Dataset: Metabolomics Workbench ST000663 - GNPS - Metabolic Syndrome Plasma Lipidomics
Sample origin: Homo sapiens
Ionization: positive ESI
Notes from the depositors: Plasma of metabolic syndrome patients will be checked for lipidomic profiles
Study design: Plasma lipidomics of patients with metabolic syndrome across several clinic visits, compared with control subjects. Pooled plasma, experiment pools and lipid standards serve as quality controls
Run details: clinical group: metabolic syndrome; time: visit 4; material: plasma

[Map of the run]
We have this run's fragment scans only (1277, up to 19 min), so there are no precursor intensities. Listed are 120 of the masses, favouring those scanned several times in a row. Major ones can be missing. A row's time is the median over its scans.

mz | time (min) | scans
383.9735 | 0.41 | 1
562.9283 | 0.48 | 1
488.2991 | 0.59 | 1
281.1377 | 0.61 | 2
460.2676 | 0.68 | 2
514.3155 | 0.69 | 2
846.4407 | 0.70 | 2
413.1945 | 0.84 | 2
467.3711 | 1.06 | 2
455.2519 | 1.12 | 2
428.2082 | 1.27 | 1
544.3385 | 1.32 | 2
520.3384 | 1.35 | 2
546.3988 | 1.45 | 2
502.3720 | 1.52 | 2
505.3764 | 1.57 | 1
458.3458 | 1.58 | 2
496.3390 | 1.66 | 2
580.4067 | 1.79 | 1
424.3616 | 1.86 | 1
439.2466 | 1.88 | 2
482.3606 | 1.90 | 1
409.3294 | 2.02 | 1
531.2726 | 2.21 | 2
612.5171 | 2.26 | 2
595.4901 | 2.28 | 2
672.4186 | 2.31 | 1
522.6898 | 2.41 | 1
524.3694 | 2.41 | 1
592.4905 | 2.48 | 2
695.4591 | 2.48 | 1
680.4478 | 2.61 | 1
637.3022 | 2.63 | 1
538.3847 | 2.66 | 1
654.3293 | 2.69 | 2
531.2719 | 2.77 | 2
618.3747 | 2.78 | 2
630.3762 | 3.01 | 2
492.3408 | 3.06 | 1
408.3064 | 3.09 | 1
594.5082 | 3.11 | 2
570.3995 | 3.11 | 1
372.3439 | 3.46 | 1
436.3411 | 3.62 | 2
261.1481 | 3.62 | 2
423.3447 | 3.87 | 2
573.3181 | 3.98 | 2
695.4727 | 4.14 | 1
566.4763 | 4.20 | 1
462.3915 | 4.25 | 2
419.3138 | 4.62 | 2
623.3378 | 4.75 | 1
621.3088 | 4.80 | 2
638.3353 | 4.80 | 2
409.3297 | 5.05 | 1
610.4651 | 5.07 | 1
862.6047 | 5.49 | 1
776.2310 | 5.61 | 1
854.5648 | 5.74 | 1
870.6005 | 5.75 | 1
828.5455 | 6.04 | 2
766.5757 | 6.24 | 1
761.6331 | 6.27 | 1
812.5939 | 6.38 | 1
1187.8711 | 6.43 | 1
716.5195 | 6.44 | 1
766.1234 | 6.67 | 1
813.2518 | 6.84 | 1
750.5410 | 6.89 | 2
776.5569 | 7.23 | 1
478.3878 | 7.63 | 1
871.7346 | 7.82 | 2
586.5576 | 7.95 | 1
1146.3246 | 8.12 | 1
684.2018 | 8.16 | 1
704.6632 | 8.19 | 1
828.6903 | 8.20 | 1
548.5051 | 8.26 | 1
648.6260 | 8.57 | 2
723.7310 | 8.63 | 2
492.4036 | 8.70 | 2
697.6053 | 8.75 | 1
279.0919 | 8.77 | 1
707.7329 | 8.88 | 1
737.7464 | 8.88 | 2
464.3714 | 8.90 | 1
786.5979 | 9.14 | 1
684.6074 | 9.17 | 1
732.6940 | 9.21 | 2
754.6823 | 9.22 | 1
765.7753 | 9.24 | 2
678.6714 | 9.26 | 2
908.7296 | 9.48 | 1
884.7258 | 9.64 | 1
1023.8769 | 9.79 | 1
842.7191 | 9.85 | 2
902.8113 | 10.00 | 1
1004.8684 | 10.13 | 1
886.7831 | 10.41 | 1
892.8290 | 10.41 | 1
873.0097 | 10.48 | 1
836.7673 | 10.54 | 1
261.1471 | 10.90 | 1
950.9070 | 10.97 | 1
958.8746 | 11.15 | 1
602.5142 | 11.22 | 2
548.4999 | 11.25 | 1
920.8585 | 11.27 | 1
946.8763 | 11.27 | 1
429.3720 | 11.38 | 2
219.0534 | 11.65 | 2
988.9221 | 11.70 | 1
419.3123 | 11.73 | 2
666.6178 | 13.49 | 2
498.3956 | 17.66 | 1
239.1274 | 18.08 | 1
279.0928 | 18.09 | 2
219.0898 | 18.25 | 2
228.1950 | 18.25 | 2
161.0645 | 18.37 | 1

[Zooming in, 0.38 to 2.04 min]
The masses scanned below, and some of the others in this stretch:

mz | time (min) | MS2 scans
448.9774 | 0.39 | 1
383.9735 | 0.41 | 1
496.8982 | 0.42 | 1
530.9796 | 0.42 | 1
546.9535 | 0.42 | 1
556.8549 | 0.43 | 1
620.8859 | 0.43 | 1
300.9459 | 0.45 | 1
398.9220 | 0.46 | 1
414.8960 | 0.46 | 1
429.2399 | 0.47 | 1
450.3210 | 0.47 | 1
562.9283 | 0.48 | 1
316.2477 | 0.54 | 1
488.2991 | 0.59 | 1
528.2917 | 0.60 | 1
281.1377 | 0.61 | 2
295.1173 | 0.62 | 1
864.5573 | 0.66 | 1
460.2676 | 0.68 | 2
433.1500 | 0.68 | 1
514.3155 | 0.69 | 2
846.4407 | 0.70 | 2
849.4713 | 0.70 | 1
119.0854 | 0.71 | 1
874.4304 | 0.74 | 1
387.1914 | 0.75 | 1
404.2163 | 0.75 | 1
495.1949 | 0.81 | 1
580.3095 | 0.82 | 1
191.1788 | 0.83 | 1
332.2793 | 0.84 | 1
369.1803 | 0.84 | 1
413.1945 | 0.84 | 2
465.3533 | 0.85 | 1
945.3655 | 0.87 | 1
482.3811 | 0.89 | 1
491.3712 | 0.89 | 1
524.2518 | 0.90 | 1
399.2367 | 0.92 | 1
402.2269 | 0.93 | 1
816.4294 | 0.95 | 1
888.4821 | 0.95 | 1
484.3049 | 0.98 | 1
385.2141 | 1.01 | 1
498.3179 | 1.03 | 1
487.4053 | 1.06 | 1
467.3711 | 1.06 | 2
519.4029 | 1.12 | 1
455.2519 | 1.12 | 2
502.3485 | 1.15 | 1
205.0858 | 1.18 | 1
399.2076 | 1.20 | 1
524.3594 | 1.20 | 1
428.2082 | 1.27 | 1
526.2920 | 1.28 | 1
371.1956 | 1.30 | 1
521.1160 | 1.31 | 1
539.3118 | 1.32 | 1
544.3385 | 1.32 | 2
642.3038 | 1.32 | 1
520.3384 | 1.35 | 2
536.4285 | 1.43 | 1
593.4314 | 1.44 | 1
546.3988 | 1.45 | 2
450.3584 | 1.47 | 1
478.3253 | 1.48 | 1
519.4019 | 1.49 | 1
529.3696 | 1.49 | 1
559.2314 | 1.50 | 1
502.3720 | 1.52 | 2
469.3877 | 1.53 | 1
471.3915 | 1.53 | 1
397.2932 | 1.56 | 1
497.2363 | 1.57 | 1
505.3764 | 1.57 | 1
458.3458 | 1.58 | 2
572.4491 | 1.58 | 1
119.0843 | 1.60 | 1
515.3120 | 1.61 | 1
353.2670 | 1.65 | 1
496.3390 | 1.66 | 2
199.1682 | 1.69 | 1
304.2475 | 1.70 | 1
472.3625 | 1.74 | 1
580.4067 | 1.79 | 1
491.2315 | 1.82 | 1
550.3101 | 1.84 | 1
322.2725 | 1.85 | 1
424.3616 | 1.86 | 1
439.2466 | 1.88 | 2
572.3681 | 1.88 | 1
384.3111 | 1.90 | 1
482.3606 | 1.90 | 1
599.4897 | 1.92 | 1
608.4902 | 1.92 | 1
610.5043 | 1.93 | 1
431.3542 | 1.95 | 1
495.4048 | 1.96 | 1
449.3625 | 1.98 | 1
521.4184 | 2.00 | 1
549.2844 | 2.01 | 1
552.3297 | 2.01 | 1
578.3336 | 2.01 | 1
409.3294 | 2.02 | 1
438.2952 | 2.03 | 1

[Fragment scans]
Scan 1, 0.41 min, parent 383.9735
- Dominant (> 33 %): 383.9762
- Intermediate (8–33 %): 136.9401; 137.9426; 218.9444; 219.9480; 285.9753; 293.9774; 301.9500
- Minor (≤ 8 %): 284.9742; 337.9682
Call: Reads as inorganic or metal-containing ion.

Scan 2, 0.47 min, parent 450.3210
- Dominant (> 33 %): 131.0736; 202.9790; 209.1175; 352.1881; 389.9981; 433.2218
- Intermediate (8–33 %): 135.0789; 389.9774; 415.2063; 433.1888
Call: Best ion formula, uncertain: C26H44NO5+. A better scan would help confirm this. Much of the strong signal is not assigned to this ion.

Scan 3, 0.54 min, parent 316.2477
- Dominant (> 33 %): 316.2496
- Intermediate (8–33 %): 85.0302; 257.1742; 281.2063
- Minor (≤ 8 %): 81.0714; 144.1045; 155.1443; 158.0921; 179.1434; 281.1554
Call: Composition C17H34NO4+; not identified further.

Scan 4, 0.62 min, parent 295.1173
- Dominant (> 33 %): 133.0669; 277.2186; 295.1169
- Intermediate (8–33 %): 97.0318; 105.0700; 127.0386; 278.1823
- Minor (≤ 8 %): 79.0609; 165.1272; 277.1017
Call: Composition C15H19O6+; not identified further. A better scan would help confirm this. Much of the strong signal is not assigned to this ion.

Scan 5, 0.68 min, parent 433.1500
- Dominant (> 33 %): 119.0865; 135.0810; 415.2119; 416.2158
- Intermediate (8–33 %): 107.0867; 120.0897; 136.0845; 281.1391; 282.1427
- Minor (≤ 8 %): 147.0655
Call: Fragments with one fitting formula: 119.0865 C9H11+, 107.0867 C8H11+. No confident formula. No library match.

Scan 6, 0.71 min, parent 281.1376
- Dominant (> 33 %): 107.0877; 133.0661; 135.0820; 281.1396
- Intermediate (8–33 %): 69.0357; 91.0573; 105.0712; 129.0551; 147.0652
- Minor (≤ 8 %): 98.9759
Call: Best ion formula, uncertain: C15H21O5+. A better scan would help confirm this.

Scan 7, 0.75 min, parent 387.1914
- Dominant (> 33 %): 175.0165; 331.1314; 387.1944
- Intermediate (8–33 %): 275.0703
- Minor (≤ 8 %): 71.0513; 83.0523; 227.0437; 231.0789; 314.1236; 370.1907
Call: Best ion formula, uncertain: C19H32O6P+.
Peak assignments: 175.0165 C6H8O4P+; 231.0789 C10H16O4P+ (loss of C9H16O2); 275.0703 C11H16O6P+ (loss of C8H16); 331.1314 C15H24O6P+ (loss of C4H8); 387.1944 precursor
Chance of each structure for C19H31O6P [M+H]+: CC(C)(C)c1ccc(OP2(=O)OCC(CO)(CO)CO2)c(C(C)(C)C)c1 (in silico) 0.18; none of these 0.82

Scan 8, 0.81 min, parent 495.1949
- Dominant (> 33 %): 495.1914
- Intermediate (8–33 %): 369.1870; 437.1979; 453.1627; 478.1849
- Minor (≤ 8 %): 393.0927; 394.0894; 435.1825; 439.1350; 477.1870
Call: Losses from the precursor: H2O to 477.1870, C4H8 to 439.1350. No confident formula. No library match.

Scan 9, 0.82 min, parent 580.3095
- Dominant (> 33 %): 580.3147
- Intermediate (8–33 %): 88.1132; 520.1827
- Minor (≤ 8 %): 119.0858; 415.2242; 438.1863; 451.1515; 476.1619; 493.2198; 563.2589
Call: Fragments with one fitting formula: 119.0858 C9H11+, 88.1132 C5H14N+. No confident formula. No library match.

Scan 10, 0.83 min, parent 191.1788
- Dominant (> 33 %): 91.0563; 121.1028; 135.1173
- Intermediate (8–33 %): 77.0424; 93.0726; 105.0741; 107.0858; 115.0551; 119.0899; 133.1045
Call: Losses from the precursor: C4H8 to 135.1173. Fragments with one fitting formula: 135.1173 C10H15+, 107.0858 C8H11+. No confident formula. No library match.

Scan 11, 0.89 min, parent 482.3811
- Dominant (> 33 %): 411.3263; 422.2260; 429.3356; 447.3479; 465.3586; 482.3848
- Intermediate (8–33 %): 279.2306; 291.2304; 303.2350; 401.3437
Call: Likely formula C28H48O5 ([M+NH4]+, ion C28H52NO5+).
Peak assignments: 279.2306 C18H31O2+; 291.2304 C19H31O2+ (loss of C9H21NO3); 401.3437 C27H45O2+; 411.3263 C28H43O2+; 429.3356 C28H45O3+ (loss of 2 H2O + NH3); 447.3479 C28H47O4+ (loss of H2O + NH3); 465.3586 C28H49O5+ (loss of NH3); 482.3848 precursor

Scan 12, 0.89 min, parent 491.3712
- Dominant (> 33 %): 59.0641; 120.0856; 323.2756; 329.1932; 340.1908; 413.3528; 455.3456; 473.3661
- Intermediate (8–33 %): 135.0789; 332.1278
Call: Best ion formula, uncertain: C30H51O5+.

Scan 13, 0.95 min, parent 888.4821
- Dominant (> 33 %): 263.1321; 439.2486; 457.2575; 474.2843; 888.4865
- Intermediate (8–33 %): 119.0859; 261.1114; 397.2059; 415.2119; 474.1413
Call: Fragments with one fitting formula: 119.0859 C9H11+. No confident formula. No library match.

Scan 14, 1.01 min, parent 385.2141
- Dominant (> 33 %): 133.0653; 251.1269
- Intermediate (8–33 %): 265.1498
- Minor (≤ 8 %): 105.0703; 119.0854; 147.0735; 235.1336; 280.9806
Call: Fragments with one fitting formula: 119.0854 C9H11+. Ranked ion formulas (unconfirmed): C19H33N2O4S+, score 0.30. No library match.

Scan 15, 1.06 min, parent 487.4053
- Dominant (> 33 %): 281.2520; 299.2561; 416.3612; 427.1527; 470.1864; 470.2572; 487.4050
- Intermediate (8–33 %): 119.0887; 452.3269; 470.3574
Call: No confident formula. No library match.

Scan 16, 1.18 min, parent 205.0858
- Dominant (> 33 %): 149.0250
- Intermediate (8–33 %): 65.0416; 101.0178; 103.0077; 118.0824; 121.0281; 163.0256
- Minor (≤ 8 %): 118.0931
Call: Composition C12H13O3+; not identified further. A better scan would help confirm this. Much of the strong signal is not assigned to this ion.

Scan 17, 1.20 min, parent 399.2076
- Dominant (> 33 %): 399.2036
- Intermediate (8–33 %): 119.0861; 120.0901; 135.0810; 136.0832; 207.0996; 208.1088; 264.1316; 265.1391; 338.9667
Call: Fragments with one fitting formula: 119.0861 C9H11+. No confident formula. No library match.

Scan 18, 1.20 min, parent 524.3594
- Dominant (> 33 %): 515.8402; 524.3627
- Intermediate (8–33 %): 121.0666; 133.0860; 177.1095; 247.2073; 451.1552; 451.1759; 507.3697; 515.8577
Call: No confident formula. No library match.

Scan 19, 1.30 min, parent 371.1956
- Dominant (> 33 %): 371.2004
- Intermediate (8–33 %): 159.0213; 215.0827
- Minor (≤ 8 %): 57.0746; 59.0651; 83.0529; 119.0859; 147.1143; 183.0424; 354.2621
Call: Reads as metal adduct ion.

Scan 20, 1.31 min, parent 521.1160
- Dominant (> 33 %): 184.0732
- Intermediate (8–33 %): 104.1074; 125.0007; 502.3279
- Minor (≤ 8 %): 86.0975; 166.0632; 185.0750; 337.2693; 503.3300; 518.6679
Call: Fragments with one fitting formula: 104.1074 C5H14NO+, 86.0975 C5H12N+. No confident formula. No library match.

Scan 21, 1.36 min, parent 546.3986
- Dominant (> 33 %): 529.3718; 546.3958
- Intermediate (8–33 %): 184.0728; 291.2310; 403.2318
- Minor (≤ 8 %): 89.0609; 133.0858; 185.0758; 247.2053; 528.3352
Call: Ranked ion formulas (unconfirmed): C29H56NO8+, score 0.87. If right, neutral C29H52O8, [M+NH4]+. If C29H56NO8+: assigned ions: 529.3718 C29H53O8+, 403.2318 C20H35O8+, 291.2310 C19H31O2+, 247.2053 C17H27O+. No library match.

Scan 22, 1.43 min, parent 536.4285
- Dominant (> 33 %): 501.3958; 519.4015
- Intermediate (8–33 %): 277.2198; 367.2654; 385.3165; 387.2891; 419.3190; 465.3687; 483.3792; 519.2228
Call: Best ion formula, uncertain: C32H58NO5+. A better scan would help confirm this.

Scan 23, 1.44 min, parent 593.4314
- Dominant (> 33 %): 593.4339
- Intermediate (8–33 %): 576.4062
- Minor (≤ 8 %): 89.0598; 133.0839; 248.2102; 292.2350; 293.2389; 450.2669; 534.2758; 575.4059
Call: Losses from the precursor: NH3 to 576.4062. Fragments with one fitting formula: 89.0598 C4H9O2+. No confident formula. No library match.

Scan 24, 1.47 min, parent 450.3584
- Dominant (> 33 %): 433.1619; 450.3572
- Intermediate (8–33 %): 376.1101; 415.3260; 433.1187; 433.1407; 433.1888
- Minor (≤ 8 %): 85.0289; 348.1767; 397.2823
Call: Fragments with one fitting formula: 85.0289 C4H5O2+. No confident formula. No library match.

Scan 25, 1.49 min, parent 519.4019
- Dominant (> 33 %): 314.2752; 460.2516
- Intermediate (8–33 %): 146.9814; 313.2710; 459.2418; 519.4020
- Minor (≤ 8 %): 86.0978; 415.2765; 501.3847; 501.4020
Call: Best ion formula, uncertain: C32H55O5+. This ion alone may not settle the call.

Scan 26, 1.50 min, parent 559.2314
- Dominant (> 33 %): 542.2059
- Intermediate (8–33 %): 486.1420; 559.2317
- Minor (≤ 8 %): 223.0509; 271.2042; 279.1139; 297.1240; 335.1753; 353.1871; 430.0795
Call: Losses from the precursor: NH3 to 542.2059. No confident formula. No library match.

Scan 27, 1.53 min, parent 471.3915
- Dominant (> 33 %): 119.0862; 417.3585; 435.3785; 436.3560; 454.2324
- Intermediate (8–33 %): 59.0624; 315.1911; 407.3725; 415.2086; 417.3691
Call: Losses from the precursor: H2O + NH3 to 436.3560. Fragments with one fitting formula: 119.0862 C9H11+. No confident formula. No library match.

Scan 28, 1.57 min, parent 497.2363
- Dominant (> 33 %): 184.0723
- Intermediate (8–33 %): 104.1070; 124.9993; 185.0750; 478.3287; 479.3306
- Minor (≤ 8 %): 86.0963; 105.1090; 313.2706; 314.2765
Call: Fragments with one fitting formula: 104.1070 C5H14NO+, 86.0963 C5H12N+. No confident formula. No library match.

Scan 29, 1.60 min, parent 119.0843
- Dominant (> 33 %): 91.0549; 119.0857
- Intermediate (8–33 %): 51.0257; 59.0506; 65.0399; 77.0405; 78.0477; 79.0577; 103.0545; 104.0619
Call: Composition C9H11+; not identified further. A better scan would help confirm this.
Peak assignments: 78.0477 C6H6+•; 91.0549 C7H7+ (loss of C2H4); 103.0545 C8H7+ (loss of CH4); 104.0619 C8H8+•; 119.0857 precursor

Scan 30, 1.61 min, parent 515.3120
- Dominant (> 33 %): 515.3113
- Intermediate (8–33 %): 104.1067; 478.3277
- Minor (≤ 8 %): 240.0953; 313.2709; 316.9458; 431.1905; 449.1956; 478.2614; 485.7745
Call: Fragments with one fitting formula: 104.1067 C5H14NO+. No confident formula. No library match.

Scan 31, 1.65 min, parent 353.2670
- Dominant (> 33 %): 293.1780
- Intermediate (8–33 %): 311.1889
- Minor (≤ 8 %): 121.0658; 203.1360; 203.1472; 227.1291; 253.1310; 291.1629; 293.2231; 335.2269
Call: Best ion formula, uncertain: C21H37O4+. This ion alone may not settle the call. Much of the strong signal is not assigned to this ion.

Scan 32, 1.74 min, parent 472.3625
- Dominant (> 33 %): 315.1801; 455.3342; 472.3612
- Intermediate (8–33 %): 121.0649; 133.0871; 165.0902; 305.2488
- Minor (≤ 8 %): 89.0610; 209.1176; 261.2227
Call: Likely formula C26H46O6 ([M+NH4]+, ion C26H50NO6+).

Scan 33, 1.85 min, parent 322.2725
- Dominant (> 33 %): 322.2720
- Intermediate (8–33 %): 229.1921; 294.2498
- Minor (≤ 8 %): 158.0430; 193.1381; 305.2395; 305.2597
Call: Best ion formula, uncertain: C20H36NO2+. A better scan would help confirm this.

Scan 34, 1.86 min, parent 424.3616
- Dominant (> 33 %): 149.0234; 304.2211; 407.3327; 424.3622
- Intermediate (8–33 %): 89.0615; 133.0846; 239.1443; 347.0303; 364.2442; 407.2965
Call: Composition C22H50NO6+; not identified further. A better scan would help confirm this.

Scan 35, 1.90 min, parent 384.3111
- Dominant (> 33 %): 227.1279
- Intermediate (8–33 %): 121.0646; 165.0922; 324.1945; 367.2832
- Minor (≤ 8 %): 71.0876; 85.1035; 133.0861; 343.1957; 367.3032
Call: Ranked ion formulas (unconfirmed): C22H42NO4+, score 0.80. If C22H42NO4+: fragment formulas: 367.2832 C22H39O4+, 227.1279 C12H19O4+, 165.0922 C10H13O2+, 121.0646 C8H9O+. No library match. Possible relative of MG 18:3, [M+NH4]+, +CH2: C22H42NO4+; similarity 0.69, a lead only.

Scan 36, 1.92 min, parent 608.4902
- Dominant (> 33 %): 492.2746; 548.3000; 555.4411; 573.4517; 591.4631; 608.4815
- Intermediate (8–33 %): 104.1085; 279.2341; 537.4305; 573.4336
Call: Likely formula C36H62O6 ([M+NH4]+, ion C36H66NO6+).
Peak assignments: 279.2341 C18H31O2+; 537.4305 C36H57O3+; 555.4411 C36H59O4+ (loss of 2 H2O + NH3); 573.4517 C36H61O5+ (loss of H2O + NH3); 591.4631 C36H63O6+ (loss of NH3)

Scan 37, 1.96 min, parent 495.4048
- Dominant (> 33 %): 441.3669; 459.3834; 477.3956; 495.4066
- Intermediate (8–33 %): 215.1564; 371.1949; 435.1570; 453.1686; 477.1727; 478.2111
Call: Best ion formula, uncertain: C30H55O5+. A better scan would help confirm this.

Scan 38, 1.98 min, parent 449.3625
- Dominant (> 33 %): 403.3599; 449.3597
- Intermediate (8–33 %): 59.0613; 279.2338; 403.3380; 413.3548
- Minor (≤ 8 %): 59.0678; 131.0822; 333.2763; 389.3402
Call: Best ion formula, uncertain: C28H49O4+. This ion alone may not settle the call.

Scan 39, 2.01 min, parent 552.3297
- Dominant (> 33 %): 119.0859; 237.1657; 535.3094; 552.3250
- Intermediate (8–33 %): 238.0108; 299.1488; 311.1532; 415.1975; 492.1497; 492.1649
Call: Fragments with one fitting formula: 119.0859 C9H11+. Ranked ion formulas (unconfirmed): C33H46NO6+, score 0.31. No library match.

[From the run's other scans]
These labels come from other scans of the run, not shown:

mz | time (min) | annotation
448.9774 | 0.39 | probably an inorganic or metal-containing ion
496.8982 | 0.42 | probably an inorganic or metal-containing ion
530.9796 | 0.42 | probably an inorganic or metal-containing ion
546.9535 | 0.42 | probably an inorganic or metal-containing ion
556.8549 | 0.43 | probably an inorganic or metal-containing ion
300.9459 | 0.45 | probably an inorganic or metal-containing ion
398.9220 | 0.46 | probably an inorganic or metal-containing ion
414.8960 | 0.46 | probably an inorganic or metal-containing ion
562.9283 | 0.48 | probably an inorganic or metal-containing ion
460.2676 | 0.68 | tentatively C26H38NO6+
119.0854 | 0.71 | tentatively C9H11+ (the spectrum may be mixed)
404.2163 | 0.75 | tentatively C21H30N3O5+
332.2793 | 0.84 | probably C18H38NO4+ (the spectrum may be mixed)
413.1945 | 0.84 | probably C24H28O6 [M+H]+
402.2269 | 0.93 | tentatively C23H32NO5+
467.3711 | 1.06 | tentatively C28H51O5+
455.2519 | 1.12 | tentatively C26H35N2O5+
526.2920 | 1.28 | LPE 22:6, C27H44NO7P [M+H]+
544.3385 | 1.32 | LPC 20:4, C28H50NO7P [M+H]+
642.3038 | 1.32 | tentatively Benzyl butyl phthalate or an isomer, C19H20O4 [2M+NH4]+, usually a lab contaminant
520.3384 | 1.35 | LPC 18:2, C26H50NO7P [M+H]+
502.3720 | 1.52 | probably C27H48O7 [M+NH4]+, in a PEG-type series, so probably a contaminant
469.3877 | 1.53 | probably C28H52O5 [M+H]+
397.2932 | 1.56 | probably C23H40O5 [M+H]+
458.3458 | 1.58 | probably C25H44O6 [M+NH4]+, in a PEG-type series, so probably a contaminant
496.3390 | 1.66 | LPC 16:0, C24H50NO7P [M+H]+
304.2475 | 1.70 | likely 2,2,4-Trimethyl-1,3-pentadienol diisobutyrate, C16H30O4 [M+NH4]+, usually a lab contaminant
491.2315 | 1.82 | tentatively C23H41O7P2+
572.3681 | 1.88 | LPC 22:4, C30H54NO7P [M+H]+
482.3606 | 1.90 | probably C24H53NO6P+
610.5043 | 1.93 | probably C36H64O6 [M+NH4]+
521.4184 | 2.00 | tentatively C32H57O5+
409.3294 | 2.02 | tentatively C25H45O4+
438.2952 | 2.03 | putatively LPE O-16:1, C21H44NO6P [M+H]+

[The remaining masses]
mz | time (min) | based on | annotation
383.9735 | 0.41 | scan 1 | probably an inorganic or metal-containing ion
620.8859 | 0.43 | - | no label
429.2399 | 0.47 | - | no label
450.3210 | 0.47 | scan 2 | tentatively C26H44NO5+ (the spectrum may be mixed)
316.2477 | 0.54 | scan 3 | probably C17H34NO4+
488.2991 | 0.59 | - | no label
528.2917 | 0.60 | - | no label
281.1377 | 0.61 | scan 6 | tentatively C15H21O5+
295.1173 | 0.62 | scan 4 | probably C15H19O6+ (the spectrum may be mixed)
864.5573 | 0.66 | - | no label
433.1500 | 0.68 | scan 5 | no label
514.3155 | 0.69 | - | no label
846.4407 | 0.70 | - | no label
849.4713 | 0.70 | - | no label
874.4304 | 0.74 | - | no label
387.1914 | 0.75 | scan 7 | tentatively C19H32O6P+
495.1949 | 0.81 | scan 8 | no label
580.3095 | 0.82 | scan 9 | no label
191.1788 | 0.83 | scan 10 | no label
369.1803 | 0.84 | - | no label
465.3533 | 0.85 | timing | probably [M+H]+ of the molecule that gives 482.3811 (C28H48O5)
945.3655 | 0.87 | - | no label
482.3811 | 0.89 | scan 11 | probably C28H48O5 [M+NH4]+
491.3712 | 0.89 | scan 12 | tentatively C30H51O5+
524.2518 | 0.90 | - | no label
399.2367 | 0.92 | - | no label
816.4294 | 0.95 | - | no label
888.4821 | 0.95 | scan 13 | no label
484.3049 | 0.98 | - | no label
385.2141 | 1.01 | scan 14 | no label
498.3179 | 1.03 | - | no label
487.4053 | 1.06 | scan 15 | no label
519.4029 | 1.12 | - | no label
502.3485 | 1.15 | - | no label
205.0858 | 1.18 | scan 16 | probably C12H13O3+ (the spectrum may be mixed)
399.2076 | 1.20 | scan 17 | no label
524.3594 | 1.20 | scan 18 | no label
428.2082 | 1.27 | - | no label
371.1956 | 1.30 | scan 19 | probably a metal adduct ion
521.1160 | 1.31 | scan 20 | no label
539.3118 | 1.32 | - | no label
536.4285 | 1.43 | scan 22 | tentatively C32H58NO5+
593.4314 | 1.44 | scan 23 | no label
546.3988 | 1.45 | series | probably a PEG-type polymer or detergent, in a series 44.026 Da apart in neutral mass
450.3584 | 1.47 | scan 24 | no label
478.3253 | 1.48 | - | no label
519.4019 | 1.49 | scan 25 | tentatively C32H55O5+
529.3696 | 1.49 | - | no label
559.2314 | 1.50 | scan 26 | no label
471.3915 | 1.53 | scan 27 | no label
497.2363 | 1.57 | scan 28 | no label
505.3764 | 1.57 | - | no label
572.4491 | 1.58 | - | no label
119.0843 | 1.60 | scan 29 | probably C9H11+
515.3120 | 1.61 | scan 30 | no label
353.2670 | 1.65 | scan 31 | tentatively C21H37O4+ (the spectrum may be mixed)
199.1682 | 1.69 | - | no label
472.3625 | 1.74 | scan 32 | probably C26H46O6 [M+NH4]+, in a PEG-type series, so probably a contaminant
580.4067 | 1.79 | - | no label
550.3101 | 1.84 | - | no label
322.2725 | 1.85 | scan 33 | tentatively C20H36NO2+
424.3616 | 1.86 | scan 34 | probably C22H50NO6+
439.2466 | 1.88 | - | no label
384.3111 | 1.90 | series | probably a PEG-type polymer or detergent, in a series 44.026 Da apart in neutral mass
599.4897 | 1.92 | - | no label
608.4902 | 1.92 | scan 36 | probably C36H62O6 [M+NH4]+
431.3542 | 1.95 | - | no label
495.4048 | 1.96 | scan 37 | tentatively C30H55O5+
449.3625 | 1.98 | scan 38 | tentatively C28H49O4+
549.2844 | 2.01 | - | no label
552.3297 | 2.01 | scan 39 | no label
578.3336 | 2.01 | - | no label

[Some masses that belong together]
- At 0.89 min, 2 masses probably come from one molecule, C28H48O5: 482.3811 [M+NH4]+ and 465.3533 [M+H]+.